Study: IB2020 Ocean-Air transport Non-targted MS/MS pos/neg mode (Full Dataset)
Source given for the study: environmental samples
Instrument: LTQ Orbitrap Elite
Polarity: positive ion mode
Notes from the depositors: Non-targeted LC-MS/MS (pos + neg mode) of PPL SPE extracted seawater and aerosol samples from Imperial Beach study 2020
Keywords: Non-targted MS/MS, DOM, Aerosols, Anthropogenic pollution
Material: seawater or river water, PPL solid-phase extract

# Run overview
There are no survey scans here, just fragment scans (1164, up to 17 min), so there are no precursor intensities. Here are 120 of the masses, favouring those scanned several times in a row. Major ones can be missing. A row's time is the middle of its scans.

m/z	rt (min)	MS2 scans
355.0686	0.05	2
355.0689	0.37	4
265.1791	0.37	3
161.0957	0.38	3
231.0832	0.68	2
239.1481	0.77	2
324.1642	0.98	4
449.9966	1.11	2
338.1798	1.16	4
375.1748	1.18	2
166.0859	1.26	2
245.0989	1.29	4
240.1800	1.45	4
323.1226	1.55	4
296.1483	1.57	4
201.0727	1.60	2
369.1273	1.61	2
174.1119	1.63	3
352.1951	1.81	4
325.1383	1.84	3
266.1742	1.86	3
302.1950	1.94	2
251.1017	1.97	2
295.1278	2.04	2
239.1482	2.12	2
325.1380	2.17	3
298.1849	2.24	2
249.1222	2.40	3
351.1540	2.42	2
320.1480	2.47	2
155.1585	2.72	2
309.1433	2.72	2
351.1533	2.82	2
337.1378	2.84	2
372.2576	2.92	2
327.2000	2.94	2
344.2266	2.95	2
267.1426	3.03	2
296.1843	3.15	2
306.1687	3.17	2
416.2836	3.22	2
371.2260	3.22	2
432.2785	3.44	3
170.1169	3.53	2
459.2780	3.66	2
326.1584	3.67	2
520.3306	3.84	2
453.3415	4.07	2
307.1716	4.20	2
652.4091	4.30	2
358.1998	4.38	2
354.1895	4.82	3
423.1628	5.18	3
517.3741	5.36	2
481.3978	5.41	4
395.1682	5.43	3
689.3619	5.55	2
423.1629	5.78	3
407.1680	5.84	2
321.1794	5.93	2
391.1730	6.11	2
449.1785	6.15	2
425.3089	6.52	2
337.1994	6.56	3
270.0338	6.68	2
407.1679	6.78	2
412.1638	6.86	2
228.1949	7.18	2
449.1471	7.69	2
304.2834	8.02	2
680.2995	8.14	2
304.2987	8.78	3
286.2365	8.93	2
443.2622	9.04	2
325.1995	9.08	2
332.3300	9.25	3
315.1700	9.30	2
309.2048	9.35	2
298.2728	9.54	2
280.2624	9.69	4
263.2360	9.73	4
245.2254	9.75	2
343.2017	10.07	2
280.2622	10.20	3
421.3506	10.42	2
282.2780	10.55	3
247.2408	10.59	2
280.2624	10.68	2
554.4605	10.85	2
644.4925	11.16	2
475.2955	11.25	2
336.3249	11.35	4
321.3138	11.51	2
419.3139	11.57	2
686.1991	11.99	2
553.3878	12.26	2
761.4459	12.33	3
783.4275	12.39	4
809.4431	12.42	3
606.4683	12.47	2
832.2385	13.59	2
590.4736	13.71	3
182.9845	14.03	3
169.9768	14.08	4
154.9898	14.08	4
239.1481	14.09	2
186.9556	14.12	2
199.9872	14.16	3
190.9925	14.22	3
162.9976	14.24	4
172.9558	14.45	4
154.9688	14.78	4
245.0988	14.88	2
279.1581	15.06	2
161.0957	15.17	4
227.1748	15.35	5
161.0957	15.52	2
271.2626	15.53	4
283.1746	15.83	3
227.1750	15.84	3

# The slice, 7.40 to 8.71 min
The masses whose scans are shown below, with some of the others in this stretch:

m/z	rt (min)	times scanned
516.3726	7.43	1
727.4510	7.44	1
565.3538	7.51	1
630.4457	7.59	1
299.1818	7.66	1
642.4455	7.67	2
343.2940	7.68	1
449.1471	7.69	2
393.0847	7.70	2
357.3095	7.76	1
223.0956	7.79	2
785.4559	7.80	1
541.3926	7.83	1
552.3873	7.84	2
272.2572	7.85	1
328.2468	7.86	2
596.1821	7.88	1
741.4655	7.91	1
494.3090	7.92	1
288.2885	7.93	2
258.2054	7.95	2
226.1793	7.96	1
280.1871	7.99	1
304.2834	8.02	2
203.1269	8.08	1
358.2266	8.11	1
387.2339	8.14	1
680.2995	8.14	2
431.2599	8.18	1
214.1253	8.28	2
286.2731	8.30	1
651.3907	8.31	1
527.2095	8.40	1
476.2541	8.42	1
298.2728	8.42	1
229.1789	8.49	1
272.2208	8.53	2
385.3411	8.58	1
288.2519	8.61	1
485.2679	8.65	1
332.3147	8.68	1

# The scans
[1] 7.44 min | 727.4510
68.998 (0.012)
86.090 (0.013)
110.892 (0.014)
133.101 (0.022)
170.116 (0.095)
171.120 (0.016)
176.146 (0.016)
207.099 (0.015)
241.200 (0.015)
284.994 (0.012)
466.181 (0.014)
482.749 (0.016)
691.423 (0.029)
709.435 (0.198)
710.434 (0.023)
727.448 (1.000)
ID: Ion formula probably C41H63N2O9+. This scan alone may not settle the call.
Peak assignments:
- 133.101: C10H13+
- 170.116: C9H16NO2+
- 207.099: C12H15O3+
- 709.435: C41H61N2O8+
- 727.448: C41H63N2O9+ precursor

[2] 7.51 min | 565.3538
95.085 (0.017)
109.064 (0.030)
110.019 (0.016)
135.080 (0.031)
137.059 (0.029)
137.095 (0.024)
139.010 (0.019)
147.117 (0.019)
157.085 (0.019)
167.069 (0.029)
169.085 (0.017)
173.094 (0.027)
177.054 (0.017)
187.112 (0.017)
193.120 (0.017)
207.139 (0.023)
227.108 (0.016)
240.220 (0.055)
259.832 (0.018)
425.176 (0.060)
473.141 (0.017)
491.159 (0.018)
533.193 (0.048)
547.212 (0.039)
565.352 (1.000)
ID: The ion is C26H54NaO11+. This ion alone may not settle the call.

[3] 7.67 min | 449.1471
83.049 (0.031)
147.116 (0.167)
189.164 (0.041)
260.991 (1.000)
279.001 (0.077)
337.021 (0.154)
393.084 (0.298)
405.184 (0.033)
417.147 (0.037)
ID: Ion formula probably C19H31O8P2+. This scan alone may not settle the call.
Candidates for C19H30O8P2 [M+H]+, with the chance of each:
- CC(C)(C)c1ccc(OP2(=O)OCC3(COP(=O)(O)OC3)CO2)c(C(C)(C)C)c1: 0.32
- not listed: 0.68
Peak assignments:
- 147.116: C11H15+
- 260.991: C5H11O8P2+
- 337.021: C11H15O8P2+
- 393.084: C15H23O8P2+

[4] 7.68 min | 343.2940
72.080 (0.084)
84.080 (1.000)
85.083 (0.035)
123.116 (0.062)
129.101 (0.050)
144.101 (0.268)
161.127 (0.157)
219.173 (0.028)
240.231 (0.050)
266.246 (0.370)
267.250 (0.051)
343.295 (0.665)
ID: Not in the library, but it fragments like Lys-C12:0 (CCCCCCCCCCCC(=O)NC(CCCCN)C(=O)O) offset by +14.0157 = +CH2. (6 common, 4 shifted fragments) That gives C19H38N2O3 ([M+H]+). Reads as one more CH2 (methylated form or homolog). The formula is firmer than the structure.
Peak assignments:
- 84.080: C5H10N+
- 123.116: C9H15+
- 129.101: C6H13N2O+
- 144.101: C7H14NO2+
- 161.127: C7H17N2O2+
- 266.246: C17H32NO+
- 343.295: C19H39N2O3+ precursor

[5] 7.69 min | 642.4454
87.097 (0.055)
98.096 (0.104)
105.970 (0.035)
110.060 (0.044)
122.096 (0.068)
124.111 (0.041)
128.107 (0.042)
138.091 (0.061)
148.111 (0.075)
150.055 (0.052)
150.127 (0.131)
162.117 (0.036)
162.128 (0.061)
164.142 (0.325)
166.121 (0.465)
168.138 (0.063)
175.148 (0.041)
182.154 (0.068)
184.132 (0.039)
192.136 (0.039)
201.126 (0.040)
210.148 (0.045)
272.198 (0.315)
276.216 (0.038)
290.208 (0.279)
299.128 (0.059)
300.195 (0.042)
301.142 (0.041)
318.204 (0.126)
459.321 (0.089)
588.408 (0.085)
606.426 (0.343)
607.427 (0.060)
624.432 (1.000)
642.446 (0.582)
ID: Ion formula probably C37H60N3O6+.
Peak assignments:
- 98.096: C6H12N+
- 110.060: C6H8NO+
- 122.096: C8H12N+
- 124.111: C8H14N+
- 138.091: C8H12NO+
- 148.111: C10H14N+
- 150.127: C10H16N+
- 164.142: C11H18N+
- 166.121: C10H16NO+
- 168.138: C10H18NO+
- 201.126: C14H17O+
- 210.148: C12H20NO2+
- 272.198: C18H26NO+
- 290.208: C18H28NO2+
- 301.142: C18H21O4+
- 318.204: C19H28NO3+
- 624.432: C37H58N3O5+
- 642.446: C37H60N3O6+ precursor

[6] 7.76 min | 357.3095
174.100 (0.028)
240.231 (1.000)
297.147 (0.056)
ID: The ion is C20H41N2O3+.
Candidates for C20H41N2O3 [M]+, with the chance of each:
- CCCCCCCCCCCC(=O)NCCC[N+](C)(C)CC(=O)OC: 0.11
- not listed: 0.89
Peak assignments:
- 240.231: C15H30NO+

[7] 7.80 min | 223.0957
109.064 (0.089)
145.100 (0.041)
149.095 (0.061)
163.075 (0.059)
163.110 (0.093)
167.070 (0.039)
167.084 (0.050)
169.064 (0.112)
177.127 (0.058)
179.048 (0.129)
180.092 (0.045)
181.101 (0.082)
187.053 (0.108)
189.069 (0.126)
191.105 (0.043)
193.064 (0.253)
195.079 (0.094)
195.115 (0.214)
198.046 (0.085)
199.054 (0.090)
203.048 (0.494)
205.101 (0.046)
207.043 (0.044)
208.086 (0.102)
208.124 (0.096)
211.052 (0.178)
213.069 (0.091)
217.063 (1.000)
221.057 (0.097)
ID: The ion is C12H15O4+. This scan alone may not settle the call.

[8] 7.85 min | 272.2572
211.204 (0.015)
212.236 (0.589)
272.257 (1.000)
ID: Likely formula C16H33NO2 ([M+H]+, ion C16H34NO2+).
Peak assignments:
- 212.236: C14H30N+
- 272.257: C16H34NO2+ precursor

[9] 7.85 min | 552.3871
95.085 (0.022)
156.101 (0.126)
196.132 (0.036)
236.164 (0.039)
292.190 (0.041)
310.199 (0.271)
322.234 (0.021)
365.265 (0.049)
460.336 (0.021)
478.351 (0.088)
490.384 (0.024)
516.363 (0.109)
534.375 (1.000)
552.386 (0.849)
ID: Ion formula probably C31H54NO7+.
Peak assignments:
- 156.101: C8H14NO2+
- 310.199: C17H28NO4+
- 365.265: C22H37O4+
- 516.363: C31H50NO5+
- 534.375: C31H52NO6+
- 552.386: C31H54NO7+ precursor

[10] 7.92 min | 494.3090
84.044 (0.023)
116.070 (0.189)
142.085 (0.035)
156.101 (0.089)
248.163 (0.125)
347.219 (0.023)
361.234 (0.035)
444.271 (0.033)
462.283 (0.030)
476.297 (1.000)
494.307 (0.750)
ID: The ion is C27H44NO7+.
Peak assignments:
- 116.070: C5H10NO2+
- 156.101: C8H14NO2+
- 248.163: C15H22NO2+
- 476.297: C27H42NO6+
- 494.307: C27H44NO7+ precursor

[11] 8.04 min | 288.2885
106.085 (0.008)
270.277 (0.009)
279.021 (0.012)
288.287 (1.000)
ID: Likely formula C17H37NO2 ([M+H]+, ion C17H38NO2+).
Candidates for C17H34O2 [M+NH4]+, with the chance of each:
- Methyl hexadecanoate, CCCCCCCCCCCCCCCC(=O)OC: 0.13
- FA 17:0, CCCCCCCCCCCCCCCCC(=O)O: 0.09
- not listed: 0.78
Peak assignments:
- 106.085: C4H12NO2+
- 270.277: C17H36NO+
- 288.287: C17H38NO2+ precursor

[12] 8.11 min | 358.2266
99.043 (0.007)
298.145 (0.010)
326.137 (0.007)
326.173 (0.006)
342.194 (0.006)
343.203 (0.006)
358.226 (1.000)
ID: Ion formula probably C24H28N3+.

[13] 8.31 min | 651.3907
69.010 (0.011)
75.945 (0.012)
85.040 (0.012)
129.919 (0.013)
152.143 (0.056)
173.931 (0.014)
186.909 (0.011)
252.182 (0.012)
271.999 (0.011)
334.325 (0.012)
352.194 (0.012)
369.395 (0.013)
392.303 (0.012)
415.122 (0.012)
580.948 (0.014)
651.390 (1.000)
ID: The ion is C30H60NaO13+. This ion alone may not settle the call.

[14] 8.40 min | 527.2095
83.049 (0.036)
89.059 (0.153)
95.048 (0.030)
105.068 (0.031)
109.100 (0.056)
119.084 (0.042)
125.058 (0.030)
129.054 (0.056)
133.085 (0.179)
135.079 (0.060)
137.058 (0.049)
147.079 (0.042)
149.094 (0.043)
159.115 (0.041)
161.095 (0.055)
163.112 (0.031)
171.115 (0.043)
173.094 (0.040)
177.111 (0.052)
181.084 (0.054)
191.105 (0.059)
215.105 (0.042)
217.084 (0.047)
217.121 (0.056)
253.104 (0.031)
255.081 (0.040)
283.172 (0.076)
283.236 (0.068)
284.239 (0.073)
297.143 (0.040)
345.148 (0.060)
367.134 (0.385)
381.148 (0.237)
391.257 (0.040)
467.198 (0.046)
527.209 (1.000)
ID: Ion formula probably C23H36NaO12+. This scan alone may not settle the call.
Peak assignments:
- 83.049: C5H7O+
- 89.059: C4H9O2+
- 95.048: C6H7O+
- 105.068: C8H9+
- 109.100: C8H13+
- 119.084: C9H11+
- 125.058: C7H9O2+
- 129.054: C6H9O3+
- 133.085: C6H13O3+
- 135.079: C9H11O+
- 137.058: C8H9O2+
- 147.079: C10H11O+
- 149.094: C10H13O+
- 159.115: C12H15+
- 161.095: C11H13O+
- 171.115: C13H15+
- 173.094: C12H13O+
- 177.111: C8H17O4+
- 181.084: C10H13O3+
- 191.105: C12H15O2+
- 215.105: C14H15O2+
- 217.084: C13H13O3+
- 217.121: C14H17O2+
- 253.104: C13H17O5+
- 367.134: C16H24NaO8+
- 381.148: C17H26NaO8+
- 527.209: C23H36NaO12+ precursor

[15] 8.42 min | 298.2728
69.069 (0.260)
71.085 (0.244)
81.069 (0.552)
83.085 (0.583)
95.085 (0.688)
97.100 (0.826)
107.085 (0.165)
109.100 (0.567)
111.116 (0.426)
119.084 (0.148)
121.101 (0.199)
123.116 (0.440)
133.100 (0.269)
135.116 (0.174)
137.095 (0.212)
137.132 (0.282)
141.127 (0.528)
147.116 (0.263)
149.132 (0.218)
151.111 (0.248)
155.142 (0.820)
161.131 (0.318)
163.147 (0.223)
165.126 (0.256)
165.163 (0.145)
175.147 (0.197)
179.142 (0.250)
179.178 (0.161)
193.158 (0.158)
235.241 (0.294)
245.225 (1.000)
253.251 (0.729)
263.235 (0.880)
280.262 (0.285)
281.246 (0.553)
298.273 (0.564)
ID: The ion is C18H36NO2+. Likely class: Fatty Acyls.
Peak assignments:
- 69.069: C5H9+
- 71.085: C5H11+
- 81.069: C6H9+
- 83.085: C6H11+
- 95.085: C7H11+
- 97.100: C7H13+
- 107.085: C8H11+
- 109.100: C8H13+
- 111.116: C8H15+
- 119.084: C9H11+
- 121.101: C9H13+
- 123.116: C9H15+
- 133.100: C10H13+
- 135.116: C10H15+
- 137.095: C9H13O+
- 137.132: C10H17+
- 141.127: C9H17O+
- 147.116: C11H15+
- 149.132: C11H17+
- 151.111: C10H15O+
- 155.142: C10H19O+
- 161.131: C12H17+
- 163.147: C12H19+
- 165.163: C12H21+
- 179.178: C13H23+
- 235.241: C17H31+
- 245.225: C18H29+
- 253.251: C17H33O+
- 263.235: C18H31O+
- 280.262: C18H34NO+
- 281.246: C18H33O2+
- 298.273: C18H36NO2+ precursor

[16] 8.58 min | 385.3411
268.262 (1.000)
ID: The ion is C22H45N2O3+.
Candidates for C22H45N2O3 [M]+, with the chance of each:
- CCCCCCCCCCCCCC(=O)NCCC[N+](C)(C)CC(=O)OC: 0.11
- not listed: 0.89
Peak assignments:
- 268.262: C17H34NO+

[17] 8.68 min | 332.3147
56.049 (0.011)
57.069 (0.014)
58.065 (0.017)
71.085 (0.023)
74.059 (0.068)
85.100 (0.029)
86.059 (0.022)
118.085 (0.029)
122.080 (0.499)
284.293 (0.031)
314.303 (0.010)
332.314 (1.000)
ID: Ion formula probably C19H42NO3+.
Peak assignments:
- 71.085: C5H11+
- 74.059: C3H8NO+
- 85.100: C6H13+
- 86.059: C4H8NO+
- 118.085: C5H12NO2+
- 122.080: C4H12NO3+
- 284.293: C18H38NO+
- 332.314: C19H42NO3+ precursor

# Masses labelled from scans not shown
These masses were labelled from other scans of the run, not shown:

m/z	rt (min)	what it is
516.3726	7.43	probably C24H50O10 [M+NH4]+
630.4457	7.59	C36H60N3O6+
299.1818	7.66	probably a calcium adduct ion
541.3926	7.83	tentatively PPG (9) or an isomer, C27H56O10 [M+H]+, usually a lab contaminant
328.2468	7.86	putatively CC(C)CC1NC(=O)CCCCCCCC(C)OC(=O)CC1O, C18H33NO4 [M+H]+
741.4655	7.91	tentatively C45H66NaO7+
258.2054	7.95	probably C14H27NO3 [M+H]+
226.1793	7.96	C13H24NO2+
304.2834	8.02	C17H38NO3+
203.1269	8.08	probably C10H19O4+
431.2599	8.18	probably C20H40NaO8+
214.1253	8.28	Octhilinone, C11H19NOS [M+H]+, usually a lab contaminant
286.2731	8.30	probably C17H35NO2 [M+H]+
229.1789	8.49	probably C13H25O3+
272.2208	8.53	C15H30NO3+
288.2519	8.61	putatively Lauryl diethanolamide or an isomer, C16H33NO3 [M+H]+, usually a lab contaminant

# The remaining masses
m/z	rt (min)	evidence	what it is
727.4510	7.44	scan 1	tentatively C41H63N2O9+
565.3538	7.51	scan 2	probably C26H54NaO11+
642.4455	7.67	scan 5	tentatively C37H60N3O6+
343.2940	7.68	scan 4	probably C19H38N2O3 [M+H]+
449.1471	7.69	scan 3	tentatively C19H31O8P2+
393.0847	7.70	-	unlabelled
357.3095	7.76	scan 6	C20H41N2O3+
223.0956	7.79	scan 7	probably C12H15O4+
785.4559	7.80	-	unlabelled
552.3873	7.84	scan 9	tentatively C31H54NO7+
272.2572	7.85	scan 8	probably C16H33NO2 [M+H]+
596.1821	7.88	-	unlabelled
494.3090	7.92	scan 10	C27H44NO7+
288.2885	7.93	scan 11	probably C17H37NO2 [M+H]+
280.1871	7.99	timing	probably [M+Na]+ of the molecule that gives 258.2054 (C14H27NO3)
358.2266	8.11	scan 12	tentatively C24H28N3+
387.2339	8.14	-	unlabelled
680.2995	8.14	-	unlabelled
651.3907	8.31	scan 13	probably C30H60NaO13+
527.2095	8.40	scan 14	tentatively C23H36NaO12+
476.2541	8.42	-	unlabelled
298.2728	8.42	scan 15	C18H36NO2+
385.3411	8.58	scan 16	C22H45N2O3+
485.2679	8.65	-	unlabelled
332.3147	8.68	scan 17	tentatively C19H42NO3+

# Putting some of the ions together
- At 7.95 min, 2 masses probably come from one molecule, C14H27NO3: 258.2054 [M+H]+ and 280.1871 [M+Na]+.